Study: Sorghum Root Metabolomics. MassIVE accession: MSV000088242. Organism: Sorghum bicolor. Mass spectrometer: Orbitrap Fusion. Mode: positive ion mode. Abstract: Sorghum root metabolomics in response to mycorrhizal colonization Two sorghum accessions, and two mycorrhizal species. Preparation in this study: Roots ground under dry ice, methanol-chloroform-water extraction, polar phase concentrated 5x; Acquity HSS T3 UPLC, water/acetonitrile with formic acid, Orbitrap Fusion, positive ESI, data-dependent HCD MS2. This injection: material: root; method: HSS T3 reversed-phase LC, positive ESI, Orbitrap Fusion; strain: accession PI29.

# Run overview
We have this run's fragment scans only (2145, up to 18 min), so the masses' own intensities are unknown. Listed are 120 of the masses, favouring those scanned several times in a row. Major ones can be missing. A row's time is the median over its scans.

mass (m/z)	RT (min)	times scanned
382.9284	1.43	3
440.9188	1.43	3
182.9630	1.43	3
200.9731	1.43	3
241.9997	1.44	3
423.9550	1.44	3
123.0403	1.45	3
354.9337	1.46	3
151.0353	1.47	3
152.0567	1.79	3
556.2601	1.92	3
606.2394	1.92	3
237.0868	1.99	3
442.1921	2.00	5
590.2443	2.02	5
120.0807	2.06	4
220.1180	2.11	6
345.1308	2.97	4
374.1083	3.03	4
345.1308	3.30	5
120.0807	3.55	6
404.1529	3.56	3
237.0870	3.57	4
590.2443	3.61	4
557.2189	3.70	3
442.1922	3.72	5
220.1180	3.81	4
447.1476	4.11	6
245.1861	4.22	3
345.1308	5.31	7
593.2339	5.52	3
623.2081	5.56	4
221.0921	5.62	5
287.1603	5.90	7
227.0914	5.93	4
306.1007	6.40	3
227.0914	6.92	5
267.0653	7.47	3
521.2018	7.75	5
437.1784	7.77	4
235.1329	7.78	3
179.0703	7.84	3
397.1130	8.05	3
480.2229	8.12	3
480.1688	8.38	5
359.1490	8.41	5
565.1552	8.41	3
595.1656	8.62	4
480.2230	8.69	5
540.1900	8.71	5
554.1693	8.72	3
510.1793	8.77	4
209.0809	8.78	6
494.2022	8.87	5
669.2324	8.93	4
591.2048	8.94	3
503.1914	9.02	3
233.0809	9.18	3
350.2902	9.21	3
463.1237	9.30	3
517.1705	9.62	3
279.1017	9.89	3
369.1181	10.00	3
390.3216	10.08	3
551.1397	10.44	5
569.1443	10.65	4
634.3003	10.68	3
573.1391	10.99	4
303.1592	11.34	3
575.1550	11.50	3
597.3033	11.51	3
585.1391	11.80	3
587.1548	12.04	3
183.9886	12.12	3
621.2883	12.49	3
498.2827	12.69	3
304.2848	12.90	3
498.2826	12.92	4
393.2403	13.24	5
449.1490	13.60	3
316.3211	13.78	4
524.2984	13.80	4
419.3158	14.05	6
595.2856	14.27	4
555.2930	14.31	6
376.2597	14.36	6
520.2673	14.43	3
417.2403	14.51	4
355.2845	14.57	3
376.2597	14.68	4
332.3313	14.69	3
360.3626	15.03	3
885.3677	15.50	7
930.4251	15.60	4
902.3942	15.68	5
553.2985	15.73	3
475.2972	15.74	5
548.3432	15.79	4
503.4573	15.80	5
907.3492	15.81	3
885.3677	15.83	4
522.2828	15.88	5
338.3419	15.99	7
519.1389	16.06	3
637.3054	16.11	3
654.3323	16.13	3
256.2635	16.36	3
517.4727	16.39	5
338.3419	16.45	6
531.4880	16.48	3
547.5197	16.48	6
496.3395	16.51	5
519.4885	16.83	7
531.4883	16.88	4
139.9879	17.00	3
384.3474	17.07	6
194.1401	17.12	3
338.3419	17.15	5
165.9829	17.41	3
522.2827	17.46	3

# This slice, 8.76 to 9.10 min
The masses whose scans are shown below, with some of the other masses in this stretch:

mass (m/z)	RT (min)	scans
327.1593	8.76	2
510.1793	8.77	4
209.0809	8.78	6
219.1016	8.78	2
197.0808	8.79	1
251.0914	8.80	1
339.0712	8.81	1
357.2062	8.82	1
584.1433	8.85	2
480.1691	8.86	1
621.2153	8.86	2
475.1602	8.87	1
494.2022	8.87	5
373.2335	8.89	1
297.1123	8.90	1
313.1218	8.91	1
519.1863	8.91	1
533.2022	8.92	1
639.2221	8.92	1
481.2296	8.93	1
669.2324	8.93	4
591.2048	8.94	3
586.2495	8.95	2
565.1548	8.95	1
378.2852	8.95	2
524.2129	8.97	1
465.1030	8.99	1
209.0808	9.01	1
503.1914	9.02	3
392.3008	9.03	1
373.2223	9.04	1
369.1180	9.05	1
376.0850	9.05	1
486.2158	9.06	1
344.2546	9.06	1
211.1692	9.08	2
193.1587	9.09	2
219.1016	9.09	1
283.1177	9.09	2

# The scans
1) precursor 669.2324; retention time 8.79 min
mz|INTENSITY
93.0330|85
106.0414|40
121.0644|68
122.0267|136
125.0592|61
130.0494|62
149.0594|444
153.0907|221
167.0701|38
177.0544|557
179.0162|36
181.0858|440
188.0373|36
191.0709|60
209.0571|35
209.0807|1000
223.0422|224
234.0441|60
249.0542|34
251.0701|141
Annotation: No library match. No formula scored well. Fragments with one fitting formula: 153.0907 C9H13O2+, 130.0494 C5H8NO3+, 125.0592 C7H9O2+, 121.0644 C8H9O+, 93.0330 C6H5O+.

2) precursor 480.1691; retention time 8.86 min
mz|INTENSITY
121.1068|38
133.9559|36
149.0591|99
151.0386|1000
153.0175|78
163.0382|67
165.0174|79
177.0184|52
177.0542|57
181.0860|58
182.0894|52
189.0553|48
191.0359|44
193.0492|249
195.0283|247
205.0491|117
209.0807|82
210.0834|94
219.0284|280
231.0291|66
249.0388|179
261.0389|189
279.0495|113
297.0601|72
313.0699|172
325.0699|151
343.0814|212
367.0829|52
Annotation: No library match. No formula scored well. Fragments with one fitting formula: 165.0174 C8H5O4+, 153.0175 C7H5O4+.

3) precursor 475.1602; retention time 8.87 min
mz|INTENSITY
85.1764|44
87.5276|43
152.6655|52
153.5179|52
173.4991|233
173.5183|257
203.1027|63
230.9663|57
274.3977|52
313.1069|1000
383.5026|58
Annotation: Tentative composition C24H27O10+. (p = 0.50).
Assigned peaks: 313.1069 C18H17O5+

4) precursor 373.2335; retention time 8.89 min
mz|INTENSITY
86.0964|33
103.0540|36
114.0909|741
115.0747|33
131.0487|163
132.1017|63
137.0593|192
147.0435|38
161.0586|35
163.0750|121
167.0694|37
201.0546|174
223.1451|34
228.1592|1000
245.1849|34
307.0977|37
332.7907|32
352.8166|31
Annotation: C18H33N2O6+; most likely C18H32N2O6 as [M+H]+. No structure assigned. (p = 0.93).
Assigned peaks: 114.0909 C6H12NO+ | 131.0487 C9H7O+ | 132.1017 C6H14NO2+ | 137.0593 C8H9O2+ | 163.0750 C10H11O2+ | 201.0546 C12H9O3+ | 228.1592 C12H22NO3+

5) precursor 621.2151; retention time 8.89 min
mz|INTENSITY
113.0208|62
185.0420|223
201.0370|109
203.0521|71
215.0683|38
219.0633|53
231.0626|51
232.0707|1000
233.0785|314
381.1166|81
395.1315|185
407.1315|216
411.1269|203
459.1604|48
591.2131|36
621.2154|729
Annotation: [M+Na]+ of C28H38O14; a weak lead is COc1cc(C(O)C(COC2OC(CO)C(O)C(O)C2O)Oc2c(OC)cc(C=CCO)cc2OC)cc(OC)c1O or something close to it. (p = 0.53).
Assigned peaks: 113.0208 C3H6NaO3+ | 185.0420 C6H10NaO5+ | 201.0370 C6H10NaO6+ | 203.0521 C6H12NaO6+ | 231.0626 C11H12NaO4+ | 232.0707 C11H13NaO4+• | 233.0785 C11H14NaO4+ | 381.1166 C18H21O9+ | 395.1315 C19H23O9+ | 407.1315 C20H23O9+ | 411.1269 C19H23O10+ | 459.1604 C22H28NaO9+ | 621.2154 C28H38NaO14+ precursor
Structure candidates for C28H38O14 [M+Na]+, most likely first: COc1cc(C(O)C(COC2OC(CO)C(O)C(O)C2O)Oc2c(OC)cc(C=CCO)cc2OC)cc(OC)c1O: 14% | not listed: 86%

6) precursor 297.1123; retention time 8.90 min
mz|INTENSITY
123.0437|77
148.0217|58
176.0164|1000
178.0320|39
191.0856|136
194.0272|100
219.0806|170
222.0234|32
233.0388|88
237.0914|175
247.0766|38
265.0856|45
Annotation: Composition C18H17O4+; not identified further. This scan alone may not settle the call. Some main peaks are unassigned, so the spectrum may be mixed.

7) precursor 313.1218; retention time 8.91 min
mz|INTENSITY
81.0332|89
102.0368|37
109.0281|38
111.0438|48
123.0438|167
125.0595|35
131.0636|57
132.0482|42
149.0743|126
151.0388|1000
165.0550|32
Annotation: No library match. Formula candidates: C14H21N2O4S+ 0.84. Top candidate: [M+H]+ of C14H20N2O4S. Under C14H21N2O4S+: assigned product ions: 151.0388 C8H7O3+, 149.0743 C5H13N2OS+, 132.0482 C5H10NOS+, 131.0636 C5H11N2S+, 123.0438 C7H7O2+, 111.0438 C6H7O2+, 81.0332 C5H5O+.

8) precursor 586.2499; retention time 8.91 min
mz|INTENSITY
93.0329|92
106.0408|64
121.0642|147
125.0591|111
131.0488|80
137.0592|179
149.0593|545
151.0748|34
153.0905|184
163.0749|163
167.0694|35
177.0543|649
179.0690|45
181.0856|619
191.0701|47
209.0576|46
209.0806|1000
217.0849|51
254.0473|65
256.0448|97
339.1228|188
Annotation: [M+NH4]+ of C27H36O13; a weak lead is Citrusin B, COc1cc(C(O)C(CO)Oc2c(OC)cc(C=CCO)cc2OC)ccc1OC1OC(CO)C(O)C(O)C1O or something close to it. (p = 0.52).
Assigned peaks: 93.0329 C6H5O+ | 121.0642 C8H9O+ | 125.0591 C7H9O2+ | 131.0488 C9H7O+ | 137.0592 C8H9O2+ | 149.0593 C9H9O2+ | 153.0905 C9H13O2+ | 163.0749 C10H11O2+ | 177.0543 C10H9O3+ | 179.0690 C10H11O3+ | 181.0856 C10H13O3+ | 191.0701 C11H11O3+ | 209.0806 C11H13O4+ | 217.0849 C13H13O3+ | 256.0448 C10H10NO7+
Structure candidates for C27H36O13 [M+NH4]+, most likely first: Citrusin B, COc1cc(C(O)C(CO)Oc2c(OC)cc(C=CCO)cc2OC)ccc1OC1OC(CO)C(O)C(O)C1O: 30% | Guaiacylglycerol beta-sinapyl ether 7-O-glucoside, COc1cc(C(OC2OC(CO)C(O)C(O)C2O)C(CO)Oc2c(OC)cc(C=CCO)cc2OC)ccc1O: 11% | COc1cc(C(O)C(CO)Oc2c(OC)cc(C=CCOC3OC(CO)C(O)C(O)C3O)cc2OC)ccc1O: 3% | not listed: 56%

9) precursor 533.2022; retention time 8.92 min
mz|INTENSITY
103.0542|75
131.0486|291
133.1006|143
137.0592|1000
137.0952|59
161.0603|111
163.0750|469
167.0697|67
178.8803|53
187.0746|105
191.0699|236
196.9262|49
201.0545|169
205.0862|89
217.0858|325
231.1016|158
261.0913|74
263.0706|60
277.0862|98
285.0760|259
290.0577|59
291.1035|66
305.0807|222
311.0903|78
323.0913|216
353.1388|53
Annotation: Composition C27H33O11+; not identified further. (p = 0.95).
Assigned peaks: 103.0542 C8H7+ | 131.0486 C9H7O+ | 133.1006 C10H13+ | 137.0592 C8H9O2+ | 137.0952 C9H13O+ | 163.0750 C10H11O2+ | 167.0697 C9H11O3+ | 187.0746 C12H11O2+ | 191.0699 C11H11O3+ | 201.0545 C12H9O3+ | 205.0862 C12H13O3+ | 217.0858 C13H13O3+ | 231.1016 C14H15O3+ | 311.0903 C18H15O5+ | 323.0913 C19H15O5+

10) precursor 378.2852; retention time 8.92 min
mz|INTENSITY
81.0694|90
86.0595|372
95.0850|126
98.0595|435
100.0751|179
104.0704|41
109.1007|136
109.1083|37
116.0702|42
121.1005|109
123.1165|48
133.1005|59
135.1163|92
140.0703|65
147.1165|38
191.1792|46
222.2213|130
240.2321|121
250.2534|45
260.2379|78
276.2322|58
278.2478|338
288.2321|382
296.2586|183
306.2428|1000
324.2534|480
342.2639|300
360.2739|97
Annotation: C19H40NO6+; most likely C19H39NO6 as [M+H]+. No structure assigned. (p = 0.97).
Assigned peaks: 81.0694 C6H9+ | 86.0595 C4H8NO+ | 95.0850 C7H11+ | 98.0595 C5H8NO+ | 100.0751 C5H10NO+ | 104.0704 C4H10NO2+ | 109.1007 C8H13+ | 116.0702 C5H10NO2+ | 121.1005 C9H13+ | 123.1165 C9H15+ | 133.1005 C10H13+ | 135.1163 C10H15+ | 140.0703 C7H10NO2+ | 191.1792 C14H23+ | 240.2321 C15H30NO+ | 276.2322 C18H30NO+ | 278.2478 C18H32NO+ | 288.2321 C19H30NO+ | 360.2739 C19H38NO5+ loss of H2O
Structure candidates for C19H39NO6 [M+H]+, most likely first: OCCCCC(O)CCCCCCCCC(O)C1NC(CO)C(O)C1O (in silico): 6% | OCCCC(O)CCCCCCCCCC(O)C1NC(CO)C(O)C1O (in silico): 4% | not listed: 90%

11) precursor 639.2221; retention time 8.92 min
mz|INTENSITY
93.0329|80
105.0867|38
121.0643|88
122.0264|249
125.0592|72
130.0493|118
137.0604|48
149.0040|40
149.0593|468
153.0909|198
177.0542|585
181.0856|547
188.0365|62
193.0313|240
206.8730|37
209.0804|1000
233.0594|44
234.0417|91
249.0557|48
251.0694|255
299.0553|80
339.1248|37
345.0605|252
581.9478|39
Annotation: Tentative composition C29H39N2O12S+. (p = 0.51).
Assigned peaks: 93.0329 C6H5O+ | 121.0643 C8H9O+ | 122.0264 C3H8NO2S+ | 125.0592 C7H9O2+ | 130.0493 C5H8NO3+ | 149.0593 C9H9O2+ | 153.0909 C9H13O2+ | 177.0542 C10H9O3+ | 181.0856 C10H13O3+ | 188.0365 C7H10NO3S+ | 193.0313 C10H9O2S+ | 209.0804 C11H13O4+ | 233.0594 C16H9O2+ | 249.0557 C4H13N2O10+

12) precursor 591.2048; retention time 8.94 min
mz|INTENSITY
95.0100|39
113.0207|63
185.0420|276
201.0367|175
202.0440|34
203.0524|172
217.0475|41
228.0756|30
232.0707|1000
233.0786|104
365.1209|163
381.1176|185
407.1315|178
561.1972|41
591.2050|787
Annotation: Elutes with scan 8, and the two masses fit one molecule, C27H36O13, as [M+NH4]+ there and [M+Na]+ here. That would make the ion C27H36NaO13+.
Assigned peaks: 113.0207 C3H6NaO3+ | 185.0420 C6H10NaO5+ | 201.0367 C6H10NaO6+ | 203.0524 C6H12NaO6+ | 232.0707 C11H13NaO4+• | 233.0786 C11H14NaO4+ | 365.1209 C18H21O8+ | 381.1176 C18H21O9+ | 407.1315 C20H23O9+ | 591.2050 C27H36NaO13+ precursor
Structure candidates for C27H36O13 [M+Na]+, most likely first: Guaiacylglycerol beta-sinapyl ether 7-O-glucoside, COc1cc(C(OC2OC(CO)C(O)C(O)C2O)C(CO)Oc2c(OC)cc(C=CCO)cc2OC)ccc1O: 11% | COc1cc(C(O)C(COC2OC(CO)C(O)C(O)C2O)Oc2c(OC)cc(C=CCO)cc2OC)ccc1O: 7% | Citrusin B, COc1cc(C(O)C(CO)Oc2c(OC)cc(C=CCO)cc2OC)ccc1OC1OC(CO)C(O)C(O)C1O: 6% | not listed: 76%

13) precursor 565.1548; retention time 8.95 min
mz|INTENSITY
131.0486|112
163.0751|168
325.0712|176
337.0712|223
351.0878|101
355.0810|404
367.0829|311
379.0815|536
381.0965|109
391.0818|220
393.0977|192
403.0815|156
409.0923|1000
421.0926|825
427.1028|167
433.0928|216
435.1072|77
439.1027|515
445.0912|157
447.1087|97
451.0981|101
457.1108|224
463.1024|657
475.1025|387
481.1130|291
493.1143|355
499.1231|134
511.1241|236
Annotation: Composition C26H29O14+; not identified further.

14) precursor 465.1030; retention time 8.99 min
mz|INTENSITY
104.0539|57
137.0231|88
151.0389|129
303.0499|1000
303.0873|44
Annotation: Composition C21H21O12+; not identified further. (p = 1.00).
Assigned peaks: 137.0231 C7H5O3+ | 151.0389 C8H7O3+ | 303.0499 C15H11O7+

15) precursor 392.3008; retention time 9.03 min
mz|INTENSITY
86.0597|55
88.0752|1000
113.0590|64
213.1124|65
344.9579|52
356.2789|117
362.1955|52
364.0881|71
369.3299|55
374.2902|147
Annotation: C20H42NO6+; most likely C20H41NO6 as [M+H]+. No structure assigned. (p = 0.88).
Assigned peaks: 86.0597 C4H8NO+ | 88.0752 C4H10NO+ | 113.0590 C6H9O2+ | 213.1124 C11H17O4+ | 356.2789 C20H38NO4+ loss of 2 H2O

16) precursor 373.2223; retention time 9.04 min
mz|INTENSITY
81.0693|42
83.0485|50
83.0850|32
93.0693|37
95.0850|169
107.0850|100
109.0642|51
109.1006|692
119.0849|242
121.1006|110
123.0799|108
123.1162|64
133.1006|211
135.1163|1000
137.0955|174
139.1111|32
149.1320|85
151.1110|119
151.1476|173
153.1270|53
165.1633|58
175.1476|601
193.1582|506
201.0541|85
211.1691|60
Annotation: C19H33O7+; most likely C19H32O7 as [M+H]+. No structure assigned. (p = 0.97).
Assigned peaks: 81.0693 C6H9+ | 83.0485 C5H7O+ | 95.0850 C7H11+ | 107.0850 C8H11+ | 109.0642 C7H9O+ | 109.1006 C8H13+ | 119.0849 C9H11+ | 121.1006 C9H13+ | 123.0799 C8H11O+ | 123.1162 C9H15+ | 133.1006 C10H13+ | 135.1163 C10H15+ | 137.0955 C9H13O+ | 149.1320 C11H17+ | 151.1110 C10H15O+ | 151.1476 C11H19+ | 153.1270 C10H17O+ | 165.1633 C12H21+ | 175.1476 C13H19+ | 193.1582 C13H21O+ | 201.0541 C12H9O3+ | 211.1691 C13H23O2+
Structure candidates for C19H32O7 [M+H]+, most likely first: CC1=CC(=O)CC(C)(C)C1CCC(C)OC1OC(CO)C(O)C(O)C1O: 12% | not listed: 88%

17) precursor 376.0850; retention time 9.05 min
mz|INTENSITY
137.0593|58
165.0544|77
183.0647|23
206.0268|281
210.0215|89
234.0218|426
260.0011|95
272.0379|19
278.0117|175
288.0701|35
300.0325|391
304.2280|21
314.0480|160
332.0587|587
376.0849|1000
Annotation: Tentative composition C18H18NO6S+. (p = 0.51).
Assigned peaks: 137.0593 C8H9O2+ | 165.0544 C9H9O3+ | 206.0268 C10H8NO2S+ | 210.0215 C9H8NO3S+ | 234.0218 C11H8NO3S+ | 278.0117 C12H8NO5S+ loss of C6H10O | 300.0325 C15H10NO4S+ loss of C3H8O2 | 314.0480 C16H12NO4S+ loss of C2H6O2 | 376.0849 C18H18NO6S+ precursor

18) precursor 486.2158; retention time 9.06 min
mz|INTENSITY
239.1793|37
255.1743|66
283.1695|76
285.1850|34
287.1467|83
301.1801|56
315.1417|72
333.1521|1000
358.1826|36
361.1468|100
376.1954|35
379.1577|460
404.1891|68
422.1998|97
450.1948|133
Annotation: Tentative composition C23H36NO8S+.

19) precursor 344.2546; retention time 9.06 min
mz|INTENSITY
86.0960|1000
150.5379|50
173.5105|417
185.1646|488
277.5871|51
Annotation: C17H34N3O4+; most likely C17H33N3O4 as [M+H]+. No structure assigned. This scan alone may not settle the call. (p = 0.72).
Assigned peaks: 86.0960 C5H12N+ | 185.1646 C10H21N2O+
Structure candidates for C17H33N3O4 [M+H]+, most likely first: Leu-Val-Leu, CC(C)CC(N)C(=O)NC(C(=O)NC(CC(C)C)C(=O)O)C(C)C: 8% | Ile-Val-Ile, CCC(C)C(N)C(=O)NC(C(=O)NC(C(=O)O)C(C)CC)C(C)C: 5% | Leu-Val-Ile, CCC(C)C(NC(=O)C(NC(=O)C(N)CC(C)C)C(C)C)C(=O)O: 5% | not listed: 82%

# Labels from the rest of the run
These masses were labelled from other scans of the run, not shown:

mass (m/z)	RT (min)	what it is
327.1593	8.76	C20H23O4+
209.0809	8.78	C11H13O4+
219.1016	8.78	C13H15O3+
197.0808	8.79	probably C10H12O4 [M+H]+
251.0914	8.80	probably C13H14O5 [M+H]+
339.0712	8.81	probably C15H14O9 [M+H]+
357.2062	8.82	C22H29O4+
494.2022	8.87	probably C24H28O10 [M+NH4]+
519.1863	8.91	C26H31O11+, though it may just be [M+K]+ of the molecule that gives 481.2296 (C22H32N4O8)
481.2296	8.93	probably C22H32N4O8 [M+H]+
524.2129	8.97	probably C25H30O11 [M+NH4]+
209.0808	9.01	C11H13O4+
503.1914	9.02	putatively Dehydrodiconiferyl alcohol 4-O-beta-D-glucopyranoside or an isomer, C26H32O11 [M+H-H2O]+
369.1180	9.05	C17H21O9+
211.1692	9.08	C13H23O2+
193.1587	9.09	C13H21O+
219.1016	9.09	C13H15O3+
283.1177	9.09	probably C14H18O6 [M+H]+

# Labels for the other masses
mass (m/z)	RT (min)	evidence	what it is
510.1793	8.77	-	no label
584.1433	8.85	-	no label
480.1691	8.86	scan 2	no label
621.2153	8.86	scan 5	tentatively COc1cc(C(O)C(COC2OC(CO)C(O)C(O)C2O)Oc2c(OC)cc(C=CCO)cc2OC)cc(OC)c1O or an isomer, C28H38O14 [M+Na]+
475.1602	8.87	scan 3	tentatively C24H27O10+
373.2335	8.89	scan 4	probably C18H32N2O6 [M+H]+
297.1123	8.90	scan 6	probably C18H17O4+ (the spectrum may be mixed)
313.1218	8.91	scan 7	no label
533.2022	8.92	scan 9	C27H33O11+
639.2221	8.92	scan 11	tentatively C29H39N2O12S+
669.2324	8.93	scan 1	no label
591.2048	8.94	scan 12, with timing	probably [M+Na]+ of the molecule that gives 586.2495 (tentatively Citrusin B or an isomer)
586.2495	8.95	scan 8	tentatively Citrusin B or an isomer, C27H36O13 [M+NH4]+
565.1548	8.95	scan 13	probably C26H29O14+
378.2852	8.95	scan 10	probably C19H39NO6 [M+H]+
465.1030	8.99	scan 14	C21H21O12+
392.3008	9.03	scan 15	probably C20H41NO6 [M+H]+
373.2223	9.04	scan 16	probably C19H32O7 [M+H]+
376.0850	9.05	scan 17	tentatively C18H18NO6S+
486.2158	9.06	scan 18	tentatively C23H36NO8S+
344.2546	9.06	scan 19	probably C17H33N3O4 [M+H]+

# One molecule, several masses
- At 8.95 min, 2 masses probably come from one molecule, tentatively Citrusin B or an isomer (C27H36O13): 586.2495 [M+NH4]+ and 591.2048 [M+Na]+.